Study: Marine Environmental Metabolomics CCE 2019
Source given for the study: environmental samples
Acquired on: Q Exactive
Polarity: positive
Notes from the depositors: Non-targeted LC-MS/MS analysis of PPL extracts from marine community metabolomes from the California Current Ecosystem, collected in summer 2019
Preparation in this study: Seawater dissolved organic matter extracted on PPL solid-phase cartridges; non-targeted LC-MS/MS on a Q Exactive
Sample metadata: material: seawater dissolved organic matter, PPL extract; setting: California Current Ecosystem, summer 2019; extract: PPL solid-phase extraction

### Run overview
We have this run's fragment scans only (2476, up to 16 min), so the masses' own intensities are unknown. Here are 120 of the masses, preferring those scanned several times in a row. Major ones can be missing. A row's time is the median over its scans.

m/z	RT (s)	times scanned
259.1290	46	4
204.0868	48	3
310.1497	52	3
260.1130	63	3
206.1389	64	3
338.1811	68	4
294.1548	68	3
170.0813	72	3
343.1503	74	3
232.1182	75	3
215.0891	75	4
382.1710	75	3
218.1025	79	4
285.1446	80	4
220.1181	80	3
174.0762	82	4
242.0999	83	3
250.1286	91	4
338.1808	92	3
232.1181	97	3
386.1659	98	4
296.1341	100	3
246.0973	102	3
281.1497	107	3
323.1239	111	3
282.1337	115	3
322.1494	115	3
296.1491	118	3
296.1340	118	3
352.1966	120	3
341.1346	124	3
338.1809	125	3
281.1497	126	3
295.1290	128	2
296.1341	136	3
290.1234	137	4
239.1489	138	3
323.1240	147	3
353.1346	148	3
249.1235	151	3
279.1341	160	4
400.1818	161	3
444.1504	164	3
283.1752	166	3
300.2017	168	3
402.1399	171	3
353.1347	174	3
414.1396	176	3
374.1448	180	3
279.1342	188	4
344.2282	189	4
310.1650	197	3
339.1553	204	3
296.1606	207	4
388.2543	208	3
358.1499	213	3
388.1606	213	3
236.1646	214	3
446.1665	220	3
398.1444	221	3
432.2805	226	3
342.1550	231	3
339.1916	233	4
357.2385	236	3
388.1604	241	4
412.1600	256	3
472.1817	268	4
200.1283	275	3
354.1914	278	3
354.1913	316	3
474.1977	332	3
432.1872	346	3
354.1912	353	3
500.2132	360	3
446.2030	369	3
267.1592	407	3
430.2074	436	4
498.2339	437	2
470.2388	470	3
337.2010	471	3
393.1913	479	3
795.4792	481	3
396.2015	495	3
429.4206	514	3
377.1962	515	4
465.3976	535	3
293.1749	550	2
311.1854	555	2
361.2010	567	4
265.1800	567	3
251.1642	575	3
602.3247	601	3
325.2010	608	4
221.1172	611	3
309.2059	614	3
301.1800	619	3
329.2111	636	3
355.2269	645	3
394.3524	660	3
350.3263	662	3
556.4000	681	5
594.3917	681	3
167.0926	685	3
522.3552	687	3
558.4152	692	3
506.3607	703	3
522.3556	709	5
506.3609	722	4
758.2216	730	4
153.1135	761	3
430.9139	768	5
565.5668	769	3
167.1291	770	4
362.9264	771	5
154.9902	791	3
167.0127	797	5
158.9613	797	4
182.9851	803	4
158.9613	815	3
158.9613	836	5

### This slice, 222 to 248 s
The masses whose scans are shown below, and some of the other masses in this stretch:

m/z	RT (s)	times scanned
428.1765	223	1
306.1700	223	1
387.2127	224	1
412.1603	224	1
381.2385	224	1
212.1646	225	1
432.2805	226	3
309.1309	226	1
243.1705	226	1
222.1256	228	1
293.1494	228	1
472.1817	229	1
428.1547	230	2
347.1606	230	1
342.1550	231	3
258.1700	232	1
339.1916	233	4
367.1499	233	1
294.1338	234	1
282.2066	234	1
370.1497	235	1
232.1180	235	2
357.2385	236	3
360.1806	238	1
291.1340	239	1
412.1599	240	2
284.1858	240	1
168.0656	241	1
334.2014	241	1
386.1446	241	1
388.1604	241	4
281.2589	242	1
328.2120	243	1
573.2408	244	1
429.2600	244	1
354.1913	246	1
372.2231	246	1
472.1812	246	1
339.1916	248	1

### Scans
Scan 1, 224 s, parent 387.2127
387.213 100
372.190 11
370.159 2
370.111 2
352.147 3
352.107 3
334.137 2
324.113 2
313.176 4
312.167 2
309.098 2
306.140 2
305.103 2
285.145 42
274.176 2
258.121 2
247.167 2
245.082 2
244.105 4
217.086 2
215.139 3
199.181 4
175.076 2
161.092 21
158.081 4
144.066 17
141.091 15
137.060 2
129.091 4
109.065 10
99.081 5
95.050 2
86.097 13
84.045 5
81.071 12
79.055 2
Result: Low-mass fragments fit 161.092 C6H13N2O3+, 144.066 C6H10NO3+, 141.091 C8H13O2+, 86.097 C5H12N+, 81.071 C6H9+. Often a marker: 86.097 (leucine or isoleucine immonium); isomers are possible. Candidate ion formulas, none certain: C18H31N2O7+, score 0.65. Top candidate: [M+H]+ of C18H30N2O7.

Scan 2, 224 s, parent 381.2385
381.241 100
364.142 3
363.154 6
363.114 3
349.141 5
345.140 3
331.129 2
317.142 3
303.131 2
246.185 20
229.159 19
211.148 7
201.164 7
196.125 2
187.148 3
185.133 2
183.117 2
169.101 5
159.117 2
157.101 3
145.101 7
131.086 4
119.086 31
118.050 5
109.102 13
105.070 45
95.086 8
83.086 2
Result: Ion formula probably C20H33N2O5+. This ion alone may not settle the call. Confidence 0.64.

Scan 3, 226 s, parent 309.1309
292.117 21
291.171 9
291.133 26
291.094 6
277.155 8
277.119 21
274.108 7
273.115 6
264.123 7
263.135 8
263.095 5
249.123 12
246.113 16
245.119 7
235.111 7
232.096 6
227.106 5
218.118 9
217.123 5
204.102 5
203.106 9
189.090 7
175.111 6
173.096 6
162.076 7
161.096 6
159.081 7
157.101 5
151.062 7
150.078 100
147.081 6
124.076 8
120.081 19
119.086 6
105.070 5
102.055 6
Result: Likely formula C12H16N6O4 ([M+H]+, ion C12H17N6O4+). Confidence 0.71.

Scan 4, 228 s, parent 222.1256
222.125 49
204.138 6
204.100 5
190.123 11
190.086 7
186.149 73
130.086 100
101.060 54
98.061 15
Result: Neutral losses: HCl to 186.149. Low-mass fragments fit 130.086 C6H12NO2+, 101.060 C5H9O2+, 98.061 C5H8NO+. Candidate ion formulas, none certain: C10H21ClNO2+, score 0.13.

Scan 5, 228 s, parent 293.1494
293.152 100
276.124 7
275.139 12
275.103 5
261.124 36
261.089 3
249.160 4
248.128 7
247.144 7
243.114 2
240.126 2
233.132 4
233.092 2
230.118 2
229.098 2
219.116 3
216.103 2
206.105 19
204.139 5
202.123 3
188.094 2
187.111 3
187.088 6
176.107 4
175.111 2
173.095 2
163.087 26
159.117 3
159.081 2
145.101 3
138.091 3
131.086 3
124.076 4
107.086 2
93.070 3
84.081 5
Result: Neutral losses: NH3 to 276.124, H2O to 275.139, CH4O to 261.124, CH3NO to 248.128. Likely formula C15H20N2O4 ([M+H]+, ion C15H21N2O4+). Confidence 0.78.

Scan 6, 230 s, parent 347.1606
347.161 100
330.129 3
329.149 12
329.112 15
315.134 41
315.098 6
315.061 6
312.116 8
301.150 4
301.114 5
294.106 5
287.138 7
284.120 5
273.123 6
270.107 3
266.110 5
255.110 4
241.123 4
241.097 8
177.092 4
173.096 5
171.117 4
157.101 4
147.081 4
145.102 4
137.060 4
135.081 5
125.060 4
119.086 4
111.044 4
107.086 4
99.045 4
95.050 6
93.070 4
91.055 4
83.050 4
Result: Neutral losses: CH4O to 315.134. Ion formula probably C18H23N2O5+. This spectrum alone may not be enough to confirm it. Confidence 0.56.

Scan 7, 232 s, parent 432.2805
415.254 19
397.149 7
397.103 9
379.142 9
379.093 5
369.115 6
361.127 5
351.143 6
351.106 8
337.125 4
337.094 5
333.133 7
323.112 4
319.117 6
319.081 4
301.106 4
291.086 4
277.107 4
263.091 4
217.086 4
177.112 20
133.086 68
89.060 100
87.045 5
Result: Ion formula probably C18H42NO10+. This scan alone may not settle the call. Confidence 0.82.

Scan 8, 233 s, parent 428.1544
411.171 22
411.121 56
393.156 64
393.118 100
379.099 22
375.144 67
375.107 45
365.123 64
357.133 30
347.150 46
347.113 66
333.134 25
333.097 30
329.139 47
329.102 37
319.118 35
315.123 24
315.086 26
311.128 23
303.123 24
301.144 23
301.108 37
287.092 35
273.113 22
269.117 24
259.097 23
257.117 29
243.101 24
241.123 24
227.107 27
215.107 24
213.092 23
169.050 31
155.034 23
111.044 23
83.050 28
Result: Neutral losses: H2O + NH3 to 393.118. Likely formula C19H22O10 ([M+NH4]+, ion C19H26NO10+).

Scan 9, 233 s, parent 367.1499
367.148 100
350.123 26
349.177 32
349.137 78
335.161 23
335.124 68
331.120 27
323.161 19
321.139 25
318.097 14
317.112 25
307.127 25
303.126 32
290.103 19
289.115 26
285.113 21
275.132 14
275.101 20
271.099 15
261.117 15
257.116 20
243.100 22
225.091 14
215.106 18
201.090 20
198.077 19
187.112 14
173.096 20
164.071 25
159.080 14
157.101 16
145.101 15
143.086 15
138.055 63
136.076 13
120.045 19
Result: Neutral losses: CH4O to 335.124, CO2 to 323.161, C8H13NO5 to 164.071. Low-mass fragments fit 159.080 C11H11O+, 157.101 C12H13+, 143.086 C11H11+, 138.055 C7H8NO2+, 136.076 C8H10NO+. Often a marker: 136.076 (tyrosine immonium); isomers are possible.

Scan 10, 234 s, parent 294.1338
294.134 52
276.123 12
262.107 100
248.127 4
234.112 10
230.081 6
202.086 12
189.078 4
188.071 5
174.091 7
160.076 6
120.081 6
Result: Neutral losses: H2O to 276.123, CH4O to 262.107. Likely formula C15H19NO5 ([M+H]+, ion C15H20NO5+). Confidence 0.89.

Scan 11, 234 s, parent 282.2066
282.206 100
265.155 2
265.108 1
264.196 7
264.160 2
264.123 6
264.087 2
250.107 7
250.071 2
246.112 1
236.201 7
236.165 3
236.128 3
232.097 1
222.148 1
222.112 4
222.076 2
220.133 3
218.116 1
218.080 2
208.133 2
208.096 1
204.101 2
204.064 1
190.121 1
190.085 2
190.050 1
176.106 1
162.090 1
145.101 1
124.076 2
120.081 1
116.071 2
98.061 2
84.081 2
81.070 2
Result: Neutral losses: H2O to 264.196, CH2O2 to 236.201, C2H6O to 236.165. Ion formula probably C16H28NO3+.

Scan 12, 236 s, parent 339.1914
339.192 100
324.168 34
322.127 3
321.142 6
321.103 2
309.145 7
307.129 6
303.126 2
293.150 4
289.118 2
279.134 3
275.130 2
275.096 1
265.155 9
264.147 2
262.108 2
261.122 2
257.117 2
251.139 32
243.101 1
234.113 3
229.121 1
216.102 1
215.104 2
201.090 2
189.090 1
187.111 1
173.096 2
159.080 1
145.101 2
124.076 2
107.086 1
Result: Neutral losses: C2H6O to 293.150. Ion formula probably C17H27N2O5+. This scan alone may not settle the call. Confidence 0.76.

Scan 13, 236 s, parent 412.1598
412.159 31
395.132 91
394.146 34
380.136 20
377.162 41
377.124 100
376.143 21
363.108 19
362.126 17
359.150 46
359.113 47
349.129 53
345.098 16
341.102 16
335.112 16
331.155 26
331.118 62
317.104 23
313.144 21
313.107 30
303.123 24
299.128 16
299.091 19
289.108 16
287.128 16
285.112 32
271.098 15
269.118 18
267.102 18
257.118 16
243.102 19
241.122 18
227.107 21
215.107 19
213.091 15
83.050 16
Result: Neutral losses: CH4O to 380.136, H2O + NH3 to 377.124. Likely formula C19H22O9 ([M+NH4]+, ion C19H26NO9+). Confidence 0.88.

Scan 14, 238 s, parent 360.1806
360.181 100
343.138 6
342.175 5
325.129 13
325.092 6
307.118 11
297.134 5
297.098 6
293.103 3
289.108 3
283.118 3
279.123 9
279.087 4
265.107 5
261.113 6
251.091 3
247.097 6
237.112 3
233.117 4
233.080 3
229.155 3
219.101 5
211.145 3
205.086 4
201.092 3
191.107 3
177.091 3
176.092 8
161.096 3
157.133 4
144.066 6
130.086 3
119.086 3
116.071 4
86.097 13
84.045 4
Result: Low-mass fragments fit 161.096 C11H13O+, 144.066 C6H10NO3+, 116.071 C5H10NO2+, 86.097 C5H12N+, 84.045 C4H6NO+. Often a marker: 86.097 (leucine or isoleucine immonium), 84.045 (glutamate or glutamine fragment); isomers are possible.

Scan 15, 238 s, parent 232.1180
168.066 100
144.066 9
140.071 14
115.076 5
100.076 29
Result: Neutral losses: C5H8O4 to 100.076. Likely formula C10H17NO5 ([M+H]+, ion C10H18NO5+). Confidence 0.87.

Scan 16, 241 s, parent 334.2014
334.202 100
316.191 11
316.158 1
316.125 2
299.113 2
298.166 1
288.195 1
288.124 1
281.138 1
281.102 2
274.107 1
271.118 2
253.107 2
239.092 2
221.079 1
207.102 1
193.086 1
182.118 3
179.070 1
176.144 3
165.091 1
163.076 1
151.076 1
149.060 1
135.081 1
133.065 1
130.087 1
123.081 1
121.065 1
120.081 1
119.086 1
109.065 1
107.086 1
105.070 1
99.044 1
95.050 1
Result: Neutral losses: H2O to 316.191. Likely formula C19H27NO4 ([M+H]+, ion C19H28NO4+). Confidence 0.74.
Structure candidates for C19H27NO4 [M+H]+, most likely first:
Drotebanol, COc1ccc2c(c1OC)C13CCN(C)C(C2)C1(O)CCC(O)C3 (0.09)
C=C1CC(O)C2C(OC(=O)C2N2CCCCC2)C2C(C)C(=O)CC12 (0.04)
something else (0.87)

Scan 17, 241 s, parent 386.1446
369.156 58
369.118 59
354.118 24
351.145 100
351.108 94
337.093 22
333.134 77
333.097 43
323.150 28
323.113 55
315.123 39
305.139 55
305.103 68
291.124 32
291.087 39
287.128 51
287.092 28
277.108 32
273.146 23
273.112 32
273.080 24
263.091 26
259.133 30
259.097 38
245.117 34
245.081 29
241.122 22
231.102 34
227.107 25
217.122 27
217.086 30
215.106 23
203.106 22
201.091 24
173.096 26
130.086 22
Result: Neutral losses: NH3 to 369.118, CH4O to 354.118, H2O + NH3 to 351.108. Composition C17H24NO9+; not identified further. Confidence 1.00.

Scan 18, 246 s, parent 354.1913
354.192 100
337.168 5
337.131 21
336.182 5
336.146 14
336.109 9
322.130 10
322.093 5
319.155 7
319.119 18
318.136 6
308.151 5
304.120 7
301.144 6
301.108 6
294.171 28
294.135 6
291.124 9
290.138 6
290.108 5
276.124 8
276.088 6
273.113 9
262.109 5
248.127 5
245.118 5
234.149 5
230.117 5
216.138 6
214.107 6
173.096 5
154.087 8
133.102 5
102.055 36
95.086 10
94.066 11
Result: Neutral losses: H2O to 336.182, H2O + NH3 to 319.155, C2H6O to 308.151, C2H4O2 to 294.171. Ion formula probably C18H28NO6+. Confidence 0.76.

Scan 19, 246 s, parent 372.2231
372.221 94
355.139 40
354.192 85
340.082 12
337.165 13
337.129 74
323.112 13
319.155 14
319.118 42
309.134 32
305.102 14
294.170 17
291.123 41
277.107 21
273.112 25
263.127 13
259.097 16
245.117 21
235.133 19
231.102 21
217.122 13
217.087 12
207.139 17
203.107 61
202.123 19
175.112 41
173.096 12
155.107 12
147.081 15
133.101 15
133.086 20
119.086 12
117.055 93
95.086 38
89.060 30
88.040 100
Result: Low-mass fragments fit 133.086 C6H13O3+, 117.055 C5H9O3+, 95.086 C7H11+, 89.060 C4H9O2+, 88.040 C3H6NO2+. Often a marker: 133.086 (polyethylene glycol unit), 89.060 (polyethylene glycol unit); isomers are possible.

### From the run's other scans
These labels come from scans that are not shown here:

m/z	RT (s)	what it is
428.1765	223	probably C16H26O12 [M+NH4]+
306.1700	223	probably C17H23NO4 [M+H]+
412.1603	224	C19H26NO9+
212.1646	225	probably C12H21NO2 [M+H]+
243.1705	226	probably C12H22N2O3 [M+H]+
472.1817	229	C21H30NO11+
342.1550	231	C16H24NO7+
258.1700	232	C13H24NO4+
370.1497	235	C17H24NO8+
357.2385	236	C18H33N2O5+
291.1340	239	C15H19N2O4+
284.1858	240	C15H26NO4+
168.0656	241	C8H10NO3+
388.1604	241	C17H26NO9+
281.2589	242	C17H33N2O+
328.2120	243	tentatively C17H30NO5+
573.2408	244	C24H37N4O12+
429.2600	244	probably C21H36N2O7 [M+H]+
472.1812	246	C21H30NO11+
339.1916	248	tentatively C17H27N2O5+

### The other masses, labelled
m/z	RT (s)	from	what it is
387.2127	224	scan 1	unknown
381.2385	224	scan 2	tentatively C20H33N2O5+
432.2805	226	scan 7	tentatively C18H42NO10+, in a PEG-type series, so probably a contaminant
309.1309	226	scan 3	probably C12H16N6O4 [M+H]+
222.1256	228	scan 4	unknown
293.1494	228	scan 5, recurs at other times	probably C15H20N2O4 [M+H]+ (perhaps background, or a peak's tail)
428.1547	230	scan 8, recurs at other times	probably C19H22O10 [M+NH4]+ (perhaps background, or a peak's tail)
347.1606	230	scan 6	tentatively C18H23N2O5+
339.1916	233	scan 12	tentatively C17H27N2O5+
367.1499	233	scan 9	unknown
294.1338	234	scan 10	probably C15H19NO5 [M+H]+
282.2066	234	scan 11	tentatively C16H28NO3+
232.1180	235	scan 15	probably C10H17NO5 [M+H]+
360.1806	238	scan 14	unknown
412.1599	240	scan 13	probably C19H22O9 [M+NH4]+
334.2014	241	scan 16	probably C19H27NO4 [M+H]+
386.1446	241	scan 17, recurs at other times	C17H24NO9+ (perhaps background, or a peak's tail)
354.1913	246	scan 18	tentatively C18H28NO6+
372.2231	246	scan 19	unknown